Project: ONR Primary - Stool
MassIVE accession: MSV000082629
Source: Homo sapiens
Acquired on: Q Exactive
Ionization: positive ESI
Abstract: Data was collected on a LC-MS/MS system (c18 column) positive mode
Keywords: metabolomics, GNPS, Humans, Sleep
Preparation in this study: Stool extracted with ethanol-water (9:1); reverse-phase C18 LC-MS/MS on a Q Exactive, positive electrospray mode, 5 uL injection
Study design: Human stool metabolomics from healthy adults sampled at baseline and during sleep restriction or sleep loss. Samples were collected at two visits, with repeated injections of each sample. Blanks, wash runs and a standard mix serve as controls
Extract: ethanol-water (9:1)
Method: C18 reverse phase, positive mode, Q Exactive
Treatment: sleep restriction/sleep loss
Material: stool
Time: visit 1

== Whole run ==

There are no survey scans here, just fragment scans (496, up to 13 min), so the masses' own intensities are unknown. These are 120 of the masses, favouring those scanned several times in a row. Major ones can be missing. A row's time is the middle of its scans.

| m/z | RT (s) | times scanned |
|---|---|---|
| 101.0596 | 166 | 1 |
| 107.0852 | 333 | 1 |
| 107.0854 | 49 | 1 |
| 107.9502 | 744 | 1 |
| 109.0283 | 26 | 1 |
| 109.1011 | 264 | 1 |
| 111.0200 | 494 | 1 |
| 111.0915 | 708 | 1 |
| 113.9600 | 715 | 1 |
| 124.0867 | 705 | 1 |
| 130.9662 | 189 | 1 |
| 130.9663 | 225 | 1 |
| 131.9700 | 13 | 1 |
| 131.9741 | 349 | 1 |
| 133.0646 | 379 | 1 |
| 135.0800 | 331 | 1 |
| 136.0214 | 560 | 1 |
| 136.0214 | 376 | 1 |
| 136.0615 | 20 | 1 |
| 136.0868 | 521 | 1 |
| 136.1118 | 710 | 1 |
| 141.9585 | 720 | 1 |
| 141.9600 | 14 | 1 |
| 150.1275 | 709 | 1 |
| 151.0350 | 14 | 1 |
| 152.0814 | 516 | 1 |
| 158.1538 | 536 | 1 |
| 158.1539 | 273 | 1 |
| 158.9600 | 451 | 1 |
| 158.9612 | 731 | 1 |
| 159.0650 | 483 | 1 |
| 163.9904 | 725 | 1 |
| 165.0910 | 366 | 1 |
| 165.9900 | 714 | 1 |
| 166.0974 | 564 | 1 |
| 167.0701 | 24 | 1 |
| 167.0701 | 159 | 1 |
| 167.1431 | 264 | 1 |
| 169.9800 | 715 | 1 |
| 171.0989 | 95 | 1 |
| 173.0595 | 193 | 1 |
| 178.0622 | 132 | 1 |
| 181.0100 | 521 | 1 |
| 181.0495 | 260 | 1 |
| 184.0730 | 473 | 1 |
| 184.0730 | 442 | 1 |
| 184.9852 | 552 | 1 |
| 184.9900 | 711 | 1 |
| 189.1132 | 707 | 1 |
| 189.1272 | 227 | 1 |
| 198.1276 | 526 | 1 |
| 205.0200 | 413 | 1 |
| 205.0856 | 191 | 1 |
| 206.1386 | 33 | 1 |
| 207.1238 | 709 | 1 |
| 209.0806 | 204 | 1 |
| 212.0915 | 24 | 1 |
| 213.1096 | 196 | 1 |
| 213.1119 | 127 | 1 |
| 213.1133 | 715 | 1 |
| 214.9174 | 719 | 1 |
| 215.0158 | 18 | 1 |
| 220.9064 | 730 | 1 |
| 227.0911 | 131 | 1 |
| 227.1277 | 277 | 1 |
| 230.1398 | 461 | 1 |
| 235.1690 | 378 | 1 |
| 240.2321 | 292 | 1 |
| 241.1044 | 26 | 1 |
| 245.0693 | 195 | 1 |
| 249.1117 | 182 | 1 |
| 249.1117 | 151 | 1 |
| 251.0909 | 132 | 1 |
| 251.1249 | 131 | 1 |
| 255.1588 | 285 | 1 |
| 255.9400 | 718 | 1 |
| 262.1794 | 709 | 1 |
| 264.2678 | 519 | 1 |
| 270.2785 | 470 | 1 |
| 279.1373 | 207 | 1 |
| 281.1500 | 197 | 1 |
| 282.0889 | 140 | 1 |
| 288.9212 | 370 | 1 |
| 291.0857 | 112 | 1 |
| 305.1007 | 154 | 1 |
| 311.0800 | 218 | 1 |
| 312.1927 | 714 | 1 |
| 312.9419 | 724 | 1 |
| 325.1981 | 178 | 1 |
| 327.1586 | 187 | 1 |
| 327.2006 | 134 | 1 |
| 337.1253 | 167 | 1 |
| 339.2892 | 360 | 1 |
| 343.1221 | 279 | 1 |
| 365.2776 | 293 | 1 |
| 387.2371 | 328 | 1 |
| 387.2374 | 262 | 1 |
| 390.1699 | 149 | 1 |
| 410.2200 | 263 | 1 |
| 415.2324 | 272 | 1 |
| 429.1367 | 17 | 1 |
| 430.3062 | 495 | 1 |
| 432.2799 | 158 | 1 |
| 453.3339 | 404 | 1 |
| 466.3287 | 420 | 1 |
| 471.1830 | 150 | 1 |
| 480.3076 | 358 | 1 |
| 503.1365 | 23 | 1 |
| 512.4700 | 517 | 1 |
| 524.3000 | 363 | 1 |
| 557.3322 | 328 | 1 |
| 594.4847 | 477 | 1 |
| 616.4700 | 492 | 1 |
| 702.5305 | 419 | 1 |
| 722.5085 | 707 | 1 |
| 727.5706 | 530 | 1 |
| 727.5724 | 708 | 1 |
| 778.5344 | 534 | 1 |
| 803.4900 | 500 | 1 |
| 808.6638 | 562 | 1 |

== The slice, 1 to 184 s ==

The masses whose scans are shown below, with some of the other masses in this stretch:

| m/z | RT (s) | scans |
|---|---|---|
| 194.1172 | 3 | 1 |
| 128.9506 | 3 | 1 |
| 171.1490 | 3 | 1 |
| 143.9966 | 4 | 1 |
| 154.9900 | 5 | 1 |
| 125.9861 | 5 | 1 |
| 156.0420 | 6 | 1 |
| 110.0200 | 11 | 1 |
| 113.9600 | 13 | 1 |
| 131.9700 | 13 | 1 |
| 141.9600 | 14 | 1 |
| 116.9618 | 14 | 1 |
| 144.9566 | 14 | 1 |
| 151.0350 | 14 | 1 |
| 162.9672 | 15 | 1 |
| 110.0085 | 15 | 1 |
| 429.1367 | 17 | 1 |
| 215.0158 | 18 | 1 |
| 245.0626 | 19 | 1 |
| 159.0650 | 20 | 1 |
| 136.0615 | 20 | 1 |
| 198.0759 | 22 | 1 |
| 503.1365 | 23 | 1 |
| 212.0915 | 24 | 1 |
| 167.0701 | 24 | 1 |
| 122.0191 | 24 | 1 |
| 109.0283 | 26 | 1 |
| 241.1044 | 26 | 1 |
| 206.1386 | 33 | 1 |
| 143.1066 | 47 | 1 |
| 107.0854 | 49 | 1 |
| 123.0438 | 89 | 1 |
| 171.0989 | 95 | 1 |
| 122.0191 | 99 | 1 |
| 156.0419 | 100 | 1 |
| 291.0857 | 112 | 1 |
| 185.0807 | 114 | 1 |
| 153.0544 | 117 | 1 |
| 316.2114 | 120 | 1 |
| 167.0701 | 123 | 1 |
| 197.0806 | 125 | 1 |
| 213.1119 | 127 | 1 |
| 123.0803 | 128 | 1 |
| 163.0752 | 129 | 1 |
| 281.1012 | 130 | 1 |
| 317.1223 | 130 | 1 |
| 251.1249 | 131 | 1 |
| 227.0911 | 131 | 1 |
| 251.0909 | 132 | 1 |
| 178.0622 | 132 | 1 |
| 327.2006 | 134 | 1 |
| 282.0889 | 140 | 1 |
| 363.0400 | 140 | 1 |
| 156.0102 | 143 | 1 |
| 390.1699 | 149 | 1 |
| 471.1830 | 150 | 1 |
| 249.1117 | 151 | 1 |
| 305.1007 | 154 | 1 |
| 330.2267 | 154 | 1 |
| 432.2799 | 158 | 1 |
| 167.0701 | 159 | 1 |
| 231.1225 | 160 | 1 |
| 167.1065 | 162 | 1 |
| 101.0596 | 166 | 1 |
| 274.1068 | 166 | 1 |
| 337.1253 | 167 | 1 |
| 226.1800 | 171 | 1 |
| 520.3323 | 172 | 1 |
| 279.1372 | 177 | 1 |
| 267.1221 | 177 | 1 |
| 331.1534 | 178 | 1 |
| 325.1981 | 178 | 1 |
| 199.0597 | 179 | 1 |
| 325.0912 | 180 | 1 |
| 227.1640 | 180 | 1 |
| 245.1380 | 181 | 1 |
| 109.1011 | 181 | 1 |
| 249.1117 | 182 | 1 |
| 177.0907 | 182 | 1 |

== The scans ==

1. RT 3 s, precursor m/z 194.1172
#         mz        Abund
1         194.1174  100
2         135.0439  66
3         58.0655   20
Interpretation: [M]+ of C11H16NO2; a weak lead is (4-carboxyphenyl)methyl-trimethylazanium, C[N+](C)(C)Cc1ccc(C(=O)O)cc1 or something close to it. (p = 0.52).
Peak assignments: 58.0655 C3H8N+ (C8H8O2 lost); 135.0439 C8H7O2+ (C3H9N lost); 194.1174 C11H16NO2+ precursor
Candidates for C11H16NO2 [M]+, with the chance of each: (4-carboxyphenyl)methyl-trimethylazanium, C[N+](C)(C)Cc1ccc(C(=O)O)cc1 35%; (3-carboxyphenyl)methyl-trimethylazanium, C[N+](C)(C)Cc1cccc(C(=O)O)c1 6%; other 59%

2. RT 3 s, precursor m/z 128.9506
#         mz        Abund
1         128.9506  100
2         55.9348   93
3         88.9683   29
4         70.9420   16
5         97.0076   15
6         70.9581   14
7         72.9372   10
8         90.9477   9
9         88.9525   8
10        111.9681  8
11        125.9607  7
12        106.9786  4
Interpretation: Reads as inorganic or metal-containing ion. (p = 0.80)

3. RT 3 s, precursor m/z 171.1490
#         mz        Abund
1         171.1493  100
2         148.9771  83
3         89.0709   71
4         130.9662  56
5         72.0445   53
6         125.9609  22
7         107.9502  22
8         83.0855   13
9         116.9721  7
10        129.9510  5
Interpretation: Ion formula probably C9H19N2O+.

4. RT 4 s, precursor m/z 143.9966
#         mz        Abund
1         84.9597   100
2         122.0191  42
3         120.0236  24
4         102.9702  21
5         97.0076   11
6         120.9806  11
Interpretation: Reads as inorganic or metal-containing ion. A better scan would help confirm this. (p = 0.78)

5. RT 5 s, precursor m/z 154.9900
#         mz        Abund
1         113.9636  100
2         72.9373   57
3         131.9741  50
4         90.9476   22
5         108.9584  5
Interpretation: Reads as inorganic or metal-containing ion. (p = 0.80)

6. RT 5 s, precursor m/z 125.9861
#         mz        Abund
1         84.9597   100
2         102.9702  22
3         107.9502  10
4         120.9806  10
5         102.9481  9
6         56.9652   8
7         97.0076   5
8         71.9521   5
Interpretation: Reads as inorganic or metal-containing ion. (p = 0.80)

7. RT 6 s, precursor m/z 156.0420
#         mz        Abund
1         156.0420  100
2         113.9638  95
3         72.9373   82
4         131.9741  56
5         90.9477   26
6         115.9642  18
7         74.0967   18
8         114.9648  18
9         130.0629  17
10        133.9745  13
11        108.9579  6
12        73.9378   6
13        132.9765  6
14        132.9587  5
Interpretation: Reads as inorganic or metal-containing ion. A better scan would help confirm this. (p = 0.78)

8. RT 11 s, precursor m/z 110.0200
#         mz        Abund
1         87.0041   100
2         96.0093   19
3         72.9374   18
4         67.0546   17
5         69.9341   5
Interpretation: Reads as inorganic or metal-containing ion. A better scan would help confirm this. (p = 0.90)

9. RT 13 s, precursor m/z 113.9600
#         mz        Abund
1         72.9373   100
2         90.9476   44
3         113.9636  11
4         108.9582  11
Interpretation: Reads as inorganic or metal-containing ion. (p = 0.80)

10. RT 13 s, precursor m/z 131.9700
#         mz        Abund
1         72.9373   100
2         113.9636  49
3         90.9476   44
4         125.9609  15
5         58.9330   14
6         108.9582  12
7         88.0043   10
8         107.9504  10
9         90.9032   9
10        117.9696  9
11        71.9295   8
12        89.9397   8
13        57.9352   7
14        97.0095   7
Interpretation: Reads as inorganic or metal-containing ion. (p = 0.80)

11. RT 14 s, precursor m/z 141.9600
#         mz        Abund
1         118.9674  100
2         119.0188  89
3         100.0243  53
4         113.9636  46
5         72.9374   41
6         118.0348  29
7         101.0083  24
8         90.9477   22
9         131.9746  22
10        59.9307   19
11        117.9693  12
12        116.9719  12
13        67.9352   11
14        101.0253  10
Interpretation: Reads as inorganic or metal-containing ion. A better scan would help confirm this. (p = 0.78)

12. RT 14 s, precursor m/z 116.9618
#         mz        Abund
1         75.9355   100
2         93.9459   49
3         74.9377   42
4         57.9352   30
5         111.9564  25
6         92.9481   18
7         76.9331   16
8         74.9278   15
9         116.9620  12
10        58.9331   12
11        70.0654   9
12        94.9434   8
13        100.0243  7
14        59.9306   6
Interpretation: Reads as inorganic or metal-containing ion. (p = 0.80)

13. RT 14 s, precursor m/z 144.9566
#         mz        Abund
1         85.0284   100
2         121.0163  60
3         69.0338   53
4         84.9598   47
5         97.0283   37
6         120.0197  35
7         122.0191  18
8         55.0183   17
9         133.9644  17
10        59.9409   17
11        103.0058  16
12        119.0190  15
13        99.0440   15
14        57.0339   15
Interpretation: Reads as inorganic or metal-containing ion. A better scan would help confirm this. (p = 0.78)

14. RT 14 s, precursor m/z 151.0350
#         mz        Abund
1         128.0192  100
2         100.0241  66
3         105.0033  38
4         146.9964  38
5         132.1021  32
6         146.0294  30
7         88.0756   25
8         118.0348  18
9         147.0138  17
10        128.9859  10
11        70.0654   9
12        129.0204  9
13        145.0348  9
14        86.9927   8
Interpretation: Reads as magnesium adduct ion (MgC5H7N2O2+). (p = 0.79)

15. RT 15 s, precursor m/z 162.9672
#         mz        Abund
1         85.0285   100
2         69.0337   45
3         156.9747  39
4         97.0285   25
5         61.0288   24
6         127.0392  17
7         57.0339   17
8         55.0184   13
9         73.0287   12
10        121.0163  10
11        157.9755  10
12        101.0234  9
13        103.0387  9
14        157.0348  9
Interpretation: Reads as inorganic or metal-containing ion. A better scan would help confirm this. (p = 0.78)

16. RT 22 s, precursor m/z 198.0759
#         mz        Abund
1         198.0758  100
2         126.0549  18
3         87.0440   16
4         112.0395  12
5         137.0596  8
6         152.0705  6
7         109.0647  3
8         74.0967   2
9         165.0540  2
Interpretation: C9H12NO4+; most likely C9H11NO4 as [M+H]+. No structure assigned. (p = 0.83).
Peak assignments: 87.0440 C4H7O2+ (C5H5NO2 lost); 109.0647 C7H9O+ (C2H3NO3 lost); 112.0395 C5H6NO2+ (C4H6O2 lost); 126.0549 C6H8NO2+ (C3H4O2 lost); 137.0596 C8H9O2+ (CH3NO2 lost); 152.0705 C8H10NO2+ (CH2O2 lost); 198.0758 C9H12NO4+ precursor
Candidates for C9H11NO4 [M+H]+, with the chance of each: 4-(3-hydroxy-2-oxo-1-pyridinyl)butanoic acid, O=C(O)CCCn1cccc(O)c1=O 5%; Endostemonine B, CC(CC(=O)O)OC(=O)c1ccc[nH]1 5%; other 90%

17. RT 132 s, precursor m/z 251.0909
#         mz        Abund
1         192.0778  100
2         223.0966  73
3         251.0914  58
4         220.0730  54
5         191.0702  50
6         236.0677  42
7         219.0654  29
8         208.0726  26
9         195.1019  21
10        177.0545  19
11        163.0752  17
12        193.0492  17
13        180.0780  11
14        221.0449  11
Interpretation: Composition C13H15O5+; not identified further. (p = 1.00).
Peak assignments: 163.0752 C10H11O2+ (C3H4O3 lost); 177.0545 C10H9O3+ (C3H6O2 lost); 180.0780 C10H12O3+•; 191.0702 C11H11O3+ (C2H4O2 lost); 192.0778 C11H12O3+•; 193.0492 C10H9O4+ (C3H6O lost); 195.1019 C11H15O3+ (C2O2 lost); 208.0726 C11H12O4+•; 219.0654 C12H11O4+ (CH4O lost); 220.0730 C12H12O4+•; 221.0449 C11H9O5+ (C2H6 lost); 223.0966 C12H15O4+ (CO lost); 236.0677 C12H12O5+•; 251.0914 C13H15O5+ precursor

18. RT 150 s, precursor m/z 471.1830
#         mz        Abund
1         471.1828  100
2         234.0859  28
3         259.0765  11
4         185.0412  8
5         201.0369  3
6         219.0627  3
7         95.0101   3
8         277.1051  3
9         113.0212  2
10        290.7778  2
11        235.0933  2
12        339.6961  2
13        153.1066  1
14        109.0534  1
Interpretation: C20H32NaO11+; most likely C20H32O11 as [M+Na]+. No structure assigned. (p = 0.96).
Peak assignments: 95.0101 C3H4NaO2+; 113.0212 C3H6NaO3+; 185.0412 C6H10NaO5+; 201.0369 C6H10NaO6+; 219.0627 C10H12NaO4+; 234.0859 C11H15NaO4+•; 235.0933 C11H16NaO4+; 277.1051 C13H18NaO5+ (C7H14O6 lost); 471.1828 C20H32NaO11+ precursor
Candidates for C20H32O11 [M+Na]+, with the chance of each: COc1cc(CCCO)cc(OC)c1OC(CO)COC1OC(CO)C(O)C(O)C1O (in silico) 19%; COc1cc(OC(CO)COC2OC(CO)C(O)C(O)C2O)c(OC)cc1CCCO 13%; other 68%

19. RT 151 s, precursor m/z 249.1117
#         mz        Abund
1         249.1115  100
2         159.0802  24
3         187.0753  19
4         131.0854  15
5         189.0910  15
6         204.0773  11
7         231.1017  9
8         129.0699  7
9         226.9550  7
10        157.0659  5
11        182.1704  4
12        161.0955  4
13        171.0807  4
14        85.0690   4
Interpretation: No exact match. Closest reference: 1-[3-hydroxy-2-(2-hydroxypropan-2-yl)-2,3-dihydro-1-benzofuran-5-yl]ethanone, CC(=O)c1ccc2c(c1)C(O)C(C(C)(C)O)O2 ([M+H-H2O]+ 219.1016), shifted by +30.0106 (+CH2O). Ion formula C14H17O4+. Treat the relationship as a lead only.
Peak assignments: 129.0699 C10H9+ (C4H8O4 lost); 131.0854 C10H11+ (C4H6O4 lost); 159.0802 C11H11O+ (C3H6O3 lost); 161.0955 C11H13O+ (C3H4O3 lost); 171.0807 C12H11O+ (C2H6O3 lost); 187.0753 C12H11O2+ (C2H6O2 lost); 189.0910 C12H13O2+ (C2H4O2 lost); 204.0773 C12H12O3+•; 231.1017 C14H15O3+ (H2O lost); 249.1115 C14H17O4+ precursor

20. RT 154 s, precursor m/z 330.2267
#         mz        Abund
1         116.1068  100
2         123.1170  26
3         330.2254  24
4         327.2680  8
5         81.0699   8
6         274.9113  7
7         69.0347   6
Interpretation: C17H32NO5+; most likely C17H31NO5 as [M+H]+. No structure assigned. (p = 0.94). Likely class: Fatty Acyls.
Peak assignments: 81.0699 C6H9+; 116.1068 C6H14NO+; 123.1170 C9H15+; 330.2254 C17H32NO5+ precursor
Candidates for C17H31NO5 [M+H]+, with the chance of each: COCCN1C(C)(C)CC(OC(=O)CCCC(=O)O)CC1(C)C (in silico) 9%; COCCN1C(C)(C)CC(OC(=O)CCC(=O)OC)CC1(C)C (in silico) 6%; other 85%

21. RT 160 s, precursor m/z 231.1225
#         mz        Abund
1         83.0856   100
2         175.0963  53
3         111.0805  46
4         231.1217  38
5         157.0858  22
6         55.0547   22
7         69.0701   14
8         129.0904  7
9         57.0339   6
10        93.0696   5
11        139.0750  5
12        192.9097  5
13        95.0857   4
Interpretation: Composition C11H19O5+; not identified further. (p = 0.99).
Peak assignments: 55.0547 C4H7+ (C7H12O5 lost); 57.0339 C3H5O+ (C8H14O4 lost); 69.0701 C5H9+ (C6H10O5 lost); 83.0856 C6H11+ (C5H8O5 lost); 93.0696 C7H9+ (C4H10O5 lost); 95.0857 C7H11+ (C4H8O5 lost); 111.0805 C7H11O+ (C4H8O4 lost); 129.0904 C7H13O2+ (C4H6O3 lost); 139.0750 C8H11O2+ (C3H8O3 lost); 157.0858 C8H13O3+ (C3H6O2 lost); 175.0963 C8H15O4+ (C3H4O lost); 231.1217 C11H19O5+ precursor
Candidates for C11H18O5 [M+H]+, with the chance of each: 8-(oxiran-2-ylmethoxy)-8-oxooctanoic acid, O=C(O)CCCCCCC(=O)OCC1CO1 24%; O=C1CCCCCCC(=O)OC(CO)CO1 (in silico) 3%; other 73%

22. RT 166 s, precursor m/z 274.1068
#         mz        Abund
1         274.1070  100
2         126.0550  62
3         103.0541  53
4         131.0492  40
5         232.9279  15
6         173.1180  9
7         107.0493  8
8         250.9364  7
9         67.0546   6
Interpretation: Composition C15H16NO4+; not identified further. (p = 1.00).
Peak assignments: 67.0546 C5H7+; 103.0541 C8H7+ (C7H9NO4 lost); 107.0493 C7H7O+ (C8H9NO3 lost); 126.0550 C6H8NO2+ (C9H8O2 lost); 131.0492 C9H7O+ (C6H9NO3 lost); 274.1070 C15H16NO4+ precursor
Candidates for C15H15NO4 [M+H]+, with the chance of each: Cc1cc(O)cc(=O)n1C(Cc1ccccc1)C(=O)O 18%; Cc1c(O)c(=O)ccn1C(Cc1ccccc1)C(=O)O 16%; other 66%

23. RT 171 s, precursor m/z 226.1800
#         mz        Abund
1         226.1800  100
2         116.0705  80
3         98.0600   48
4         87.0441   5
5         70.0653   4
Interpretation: Composition C13H24NO2+; not identified further. (p = 0.99).
Peak assignments: 70.0653 C4H8N+ (C9H16O2 lost); 87.0441 C4H7O2+ (C9H17N lost); 98.0600 C5H8NO+ (C8H16O lost); 116.0705 C5H10NO2+ (C8H14 lost); 226.1800 C13H24NO2+ precursor
Candidates for C13H23NO2 [M+H]+, with the chance of each: CC(C)(C)C1=CCN(CCCC(=O)O)CC1 (in silico) 13%; other 87%

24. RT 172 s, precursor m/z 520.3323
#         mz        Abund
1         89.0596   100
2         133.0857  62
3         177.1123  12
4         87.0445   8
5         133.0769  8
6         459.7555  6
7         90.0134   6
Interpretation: Best structure, with high confidence: undecaethylene glycol, OCCOCCOCCOCCOCCOCCOCCOCCOCCOCCOCCO (C22H46O12, [M+NH4]+). (p = 0.95). Likely class: Organooxygen compounds.
Peak assignments: 87.0445 C4H7O2+; 89.0596 C4H9O2+ (piece *CCOCCO); 133.0857 C6H13O3+ (piece *CCOCCOCCO); 177.1123 C8H17O4+ (piece *CCOCCOCCOCCO)
Candidates for C22H46O12 [M+NH4]+, with the chance of each: undecaethylene glycol, OCCOCCOCCOCCOCCOCCOCCOCCOCCOCCOCCO 95%; other 5%

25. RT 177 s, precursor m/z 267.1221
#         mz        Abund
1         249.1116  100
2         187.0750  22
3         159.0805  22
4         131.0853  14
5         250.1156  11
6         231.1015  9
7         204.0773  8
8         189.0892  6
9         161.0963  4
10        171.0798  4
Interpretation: C14H19O5+; most likely C14H18O5 as [M+H]+. No structure assigned. (p = 0.93).
Peak assignments: 131.0853 C10H11+ (C4H8O5 lost); 159.0805 C11H11O+ (C3H8O4 lost); 161.0963 C11H13O+ (C3H6O4 lost); 171.0798 C12H11O+; 187.0750 C12H11O2+; 231.1015 C14H15O3+ (2 H2O lost); 249.1116 C14H17O4+ (H2O lost)

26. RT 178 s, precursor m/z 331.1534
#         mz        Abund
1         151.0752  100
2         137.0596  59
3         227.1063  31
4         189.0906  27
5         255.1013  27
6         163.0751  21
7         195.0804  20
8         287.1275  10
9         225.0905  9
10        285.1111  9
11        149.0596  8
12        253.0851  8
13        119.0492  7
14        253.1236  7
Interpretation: C19H23O5+; most likely C19H22O5 as [M+H]+. No structure assigned. (p = 0.93).
Peak assignments: 119.0492 C8H7O+; 137.0596 C8H9O2+ (C11H14O3 lost); 149.0596 C9H9O2+ (C10H14O3 lost); 151.0752 C9H11O2+ (C10H12O3 lost); 163.0751 C10H11O2+ (C9H12O3 lost); 189.0906 C12H13O2+ (C7H10O3 lost); 195.0804 C14H11O+ (C5H12O4 lost); 225.0905 C15H13O2+ (C4H10O3 lost); 227.1063 C15H15O2+ (C4H8O3 lost); 253.0851 C16H13O3+; 255.1013 C16H15O3+ (C3H8O2 lost); 285.1111 C17H17O4+ (C2H6O lost); 287.1275 C17H19O4+ (C2H4O lost)

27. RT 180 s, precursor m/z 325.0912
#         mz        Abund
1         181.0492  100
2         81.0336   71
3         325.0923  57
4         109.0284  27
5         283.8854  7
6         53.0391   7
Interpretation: Composition C15H17O8+; not identified further. (p = 0.92).
Peak assignments: 53.0391 C4H5+; 81.0336 C5H5O+; 109.0284 C6H5O2+; 181.0492 C9H9O4+ (C6H8O4 lost); 325.0923 C15H17O8+ precursor
Candidates for C15H16O8 [M+H]+, with the chance of each: (2,3,5-triacetyloxyphenyl)methyl acetate, CC(=O)OCc1cc(OC(C)=O)cc(OC(C)=O)c1OC(C)=O 7%; [2-(triacetyloxymethyl)phenyl] acetate, CC(=O)Oc1ccccc1C(OC(C)=O)(OC(C)=O)OC(C)=O 3%; [2-acetyloxy-3-(diacetyloxymethyl)phenyl] acetate, CC(=O)Oc1cccc(C(OC(C)=O)OC(C)=O)c1OC(C)=O 3%; other 87%

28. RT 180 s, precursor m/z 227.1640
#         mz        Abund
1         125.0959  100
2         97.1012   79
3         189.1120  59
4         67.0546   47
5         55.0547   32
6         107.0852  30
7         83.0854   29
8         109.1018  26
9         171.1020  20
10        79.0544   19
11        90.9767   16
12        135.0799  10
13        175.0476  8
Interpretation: Composition C13H23O3+; not identified further. (p = 1.00).
Peak assignments: 55.0547 C4H7+ (C9H16O3 lost); 67.0546 C5H7+ (C8H16O3 lost); 79.0544 C6H7+ (C7H16O3 lost); 83.0854 C6H11+ (C7H12O3 lost); 97.1012 C7H13+ (C6H10O3 lost); 107.0852 C8H11+ (C5H12O3 lost); 109.1018 C8H13+ (C5H10O3 lost); 125.0959 C8H13O+ (C5H10O2 lost); 171.1020 C9H15O3+ (C4H8 lost)

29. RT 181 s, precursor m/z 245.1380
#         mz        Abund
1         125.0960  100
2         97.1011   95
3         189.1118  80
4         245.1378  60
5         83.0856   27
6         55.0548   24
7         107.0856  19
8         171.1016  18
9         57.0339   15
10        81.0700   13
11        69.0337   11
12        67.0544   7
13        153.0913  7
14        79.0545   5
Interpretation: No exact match. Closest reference: Diethyl 2-methyl-3-oxosuccinate, CCOC(=O)C(=O)C(C)C(=O)OCC ([M+H]+ 203.0914), shifted by +42.0470 (+C3H6). So [M+H]+ of C12H20O5. The formula is firmer than the structure.
Peak assignments: 55.0548 C4H7+ (C8H14O5 lost); 57.0339 C3H5O+ (C9H16O4 lost); 67.0544 C5H7+ (C7H14O5 lost); 69.0337 C4H5O+ (C8H16O4 lost); 79.0545 C6H7+ (C6H14O5 lost); 81.0700 C6H9+ (C6H12O5 lost); 83.0856 C6H11+ (C6H10O5 lost); 97.1011 C7H13+ (C5H8O5 lost); 107.0856 C8H11+ (C4H10O5 lost); 125.0960 C8H13O+ (C4H8O4 lost); 153.0913 C9H13O2+ (C3H8O3 lost); 171.1016 C9H15O3+ (C3H6O2 lost); 189.1118 C9H17O4+ (C3H4O lost); 245.1378 C12H21O5+ precursor

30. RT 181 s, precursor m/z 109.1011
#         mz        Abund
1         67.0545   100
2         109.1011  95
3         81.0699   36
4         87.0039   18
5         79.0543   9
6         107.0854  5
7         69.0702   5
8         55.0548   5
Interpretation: Composition C8H13+; not identified further. (p = 1.00).
Peak assignments: 55.0548 C4H7+ (C4H6 lost); 67.0545 C5H7+ (C3H6 lost); 69.0702 C5H9+ (C3H4 lost); 79.0543 C6H7+ (C2H6 lost); 81.0699 C6H9+ (C2H4 lost); 109.1011 C8H13+ precursor

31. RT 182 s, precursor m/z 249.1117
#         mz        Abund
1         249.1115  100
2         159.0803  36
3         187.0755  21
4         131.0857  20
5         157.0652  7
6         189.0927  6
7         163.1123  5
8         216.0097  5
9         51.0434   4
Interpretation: Elutes with scan 25, and the two masses fit one molecule, C14H18O5, as [M+H]+ there and [M+H-H2O]+ here. So this ion is probably C14H17O4+.
Peak assignments: 131.0857 C10H11+ (C4H6O4 lost); 157.0652 C11H9O+ (C3H8O3 lost); 159.0803 C11H11O+ (C3H6O3 lost); 163.1123 C11H15O+ (C3H2O3 lost); 187.0755 C12H11O2+ (C2H6O2 lost); 249.1115 C14H17O4+ precursor

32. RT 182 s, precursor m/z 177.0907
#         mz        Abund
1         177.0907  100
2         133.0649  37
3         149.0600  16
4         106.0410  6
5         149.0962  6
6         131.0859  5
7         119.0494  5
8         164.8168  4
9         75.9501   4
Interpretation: Composition C11H13O2+; not identified further. (p = 1.00).
Peak assignments: 106.0410 C7H6O+•; 119.0494 C8H7O+ (C3H6O lost); 131.0859 C10H11+ (CH2O2 lost); 133.0649 C9H9O+ (C2H4O lost); 149.0600 C9H9O2+ (C2H4 lost); 149.0962 C10H13O+ (CO lost); 177.0907 C11H13O2+ precursor

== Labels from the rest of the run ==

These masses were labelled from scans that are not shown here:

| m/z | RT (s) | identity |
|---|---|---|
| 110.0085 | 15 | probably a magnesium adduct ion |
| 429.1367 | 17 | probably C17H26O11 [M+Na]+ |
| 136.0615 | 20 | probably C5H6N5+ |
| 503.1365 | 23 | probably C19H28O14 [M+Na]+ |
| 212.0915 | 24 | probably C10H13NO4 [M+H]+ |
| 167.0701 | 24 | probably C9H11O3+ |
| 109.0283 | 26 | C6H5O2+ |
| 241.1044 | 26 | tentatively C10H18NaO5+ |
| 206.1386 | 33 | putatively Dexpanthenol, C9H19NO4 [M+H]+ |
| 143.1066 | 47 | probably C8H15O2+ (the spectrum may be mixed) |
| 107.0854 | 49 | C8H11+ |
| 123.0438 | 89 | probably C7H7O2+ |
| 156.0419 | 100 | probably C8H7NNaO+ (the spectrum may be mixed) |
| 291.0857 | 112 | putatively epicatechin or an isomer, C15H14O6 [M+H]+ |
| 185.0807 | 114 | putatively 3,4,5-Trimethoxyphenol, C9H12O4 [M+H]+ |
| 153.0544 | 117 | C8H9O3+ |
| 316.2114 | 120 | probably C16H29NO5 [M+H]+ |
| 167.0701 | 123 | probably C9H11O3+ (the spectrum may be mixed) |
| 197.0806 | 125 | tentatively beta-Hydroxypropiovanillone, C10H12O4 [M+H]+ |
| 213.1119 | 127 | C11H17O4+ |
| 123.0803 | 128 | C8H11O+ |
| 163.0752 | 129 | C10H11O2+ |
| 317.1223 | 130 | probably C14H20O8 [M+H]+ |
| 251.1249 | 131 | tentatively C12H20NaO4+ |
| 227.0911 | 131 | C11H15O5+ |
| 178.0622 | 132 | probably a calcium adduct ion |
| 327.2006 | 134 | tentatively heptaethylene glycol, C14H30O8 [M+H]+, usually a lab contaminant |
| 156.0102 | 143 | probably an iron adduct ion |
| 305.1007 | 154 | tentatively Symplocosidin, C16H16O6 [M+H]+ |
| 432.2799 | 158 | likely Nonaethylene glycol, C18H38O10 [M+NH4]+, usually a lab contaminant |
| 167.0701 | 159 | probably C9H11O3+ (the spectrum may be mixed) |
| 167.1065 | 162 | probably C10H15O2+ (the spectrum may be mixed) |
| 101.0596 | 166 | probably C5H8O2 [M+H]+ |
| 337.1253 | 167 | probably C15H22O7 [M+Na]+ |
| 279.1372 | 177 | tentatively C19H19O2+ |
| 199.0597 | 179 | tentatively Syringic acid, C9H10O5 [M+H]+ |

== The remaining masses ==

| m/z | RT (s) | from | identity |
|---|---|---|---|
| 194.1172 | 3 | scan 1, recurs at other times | tentatively (4-carboxyphenyl)methyl-trimethylazanium or an isomer, C11H16NO2 [M]+, usually a lab contaminant (perhaps background, or a peak's tail) |
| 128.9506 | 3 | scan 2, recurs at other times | probably an inorganic or metal-containing ion (perhaps background, or a peak's tail) |
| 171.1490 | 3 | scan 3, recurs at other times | tentatively C9H19N2O+ (perhaps background, or a peak's tail) |
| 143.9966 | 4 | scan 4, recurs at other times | probably an inorganic or metal-containing ion (perhaps background, or a peak's tail) |
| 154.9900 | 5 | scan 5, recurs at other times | probably an inorganic or metal-containing ion (perhaps background, or a peak's tail) |
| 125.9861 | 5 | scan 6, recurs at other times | probably an inorganic or metal-containing ion (perhaps background, or a peak's tail) |
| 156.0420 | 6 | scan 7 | probably an inorganic or metal-containing ion |
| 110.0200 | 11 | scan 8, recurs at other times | probably an inorganic or metal-containing ion (perhaps background, or a peak's tail) |
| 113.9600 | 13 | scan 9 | probably an inorganic or metal-containing ion |
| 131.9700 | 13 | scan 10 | probably an inorganic or metal-containing ion |
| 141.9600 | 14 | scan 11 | probably an inorganic or metal-containing ion |
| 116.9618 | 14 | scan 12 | probably an inorganic or metal-containing ion |
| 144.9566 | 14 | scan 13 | probably an inorganic or metal-containing ion |
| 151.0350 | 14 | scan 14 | probably a magnesium adduct ion |
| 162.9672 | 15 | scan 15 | probably an inorganic or metal-containing ion |
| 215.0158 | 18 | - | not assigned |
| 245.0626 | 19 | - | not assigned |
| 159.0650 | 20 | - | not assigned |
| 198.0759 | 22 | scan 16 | probably C9H11NO4 [M+H]+ |
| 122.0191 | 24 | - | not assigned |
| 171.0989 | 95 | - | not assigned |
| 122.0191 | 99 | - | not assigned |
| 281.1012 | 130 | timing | probably [M+H-2H2O]+ of the molecule that gives 317.1223 (C14H20O8) |
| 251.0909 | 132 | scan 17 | C13H15O5+ |
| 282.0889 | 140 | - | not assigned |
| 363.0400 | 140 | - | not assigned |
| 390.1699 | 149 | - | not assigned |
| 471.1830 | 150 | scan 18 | probably C20H32O11 [M+Na]+ |
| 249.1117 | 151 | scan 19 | C14H17O4+ |
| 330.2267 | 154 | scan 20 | probably C17H31NO5 [M+H]+ |
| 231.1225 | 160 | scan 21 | C11H19O5+ |
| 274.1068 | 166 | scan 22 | C15H16NO4+ |
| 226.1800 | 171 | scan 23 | C13H24NO2+ |
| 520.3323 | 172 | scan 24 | undecaethylene glycol, C22H46O12 [M+NH4]+, usually a lab contaminant |
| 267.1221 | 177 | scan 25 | probably C14H18O5 [M+H]+ |
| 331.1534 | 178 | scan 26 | probably C19H22O5 [M+H]+ |
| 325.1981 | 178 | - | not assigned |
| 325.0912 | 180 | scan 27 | C15H17O8+ |
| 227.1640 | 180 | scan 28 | C13H23O3+ |
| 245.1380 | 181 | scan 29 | probably C12H20O5 [M+H]+ |
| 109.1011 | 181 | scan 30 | C8H13+ |
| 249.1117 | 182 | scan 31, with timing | probably [M+H-H2O]+ of the molecule that gives 267.1221 (C14H18O5) |
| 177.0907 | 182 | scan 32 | C11H13O2+ |

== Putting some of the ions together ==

- At 130 s, 2 masses probably come from one molecule, C14H20O8: 317.1223 [M+H]+ and 281.1012 [M+H-2H2O]+.
- At 177 s, 2 masses probably come from one molecule, C14H18O5: 267.1221 [M+H]+ and 249.1117 [M+H-H2O]+.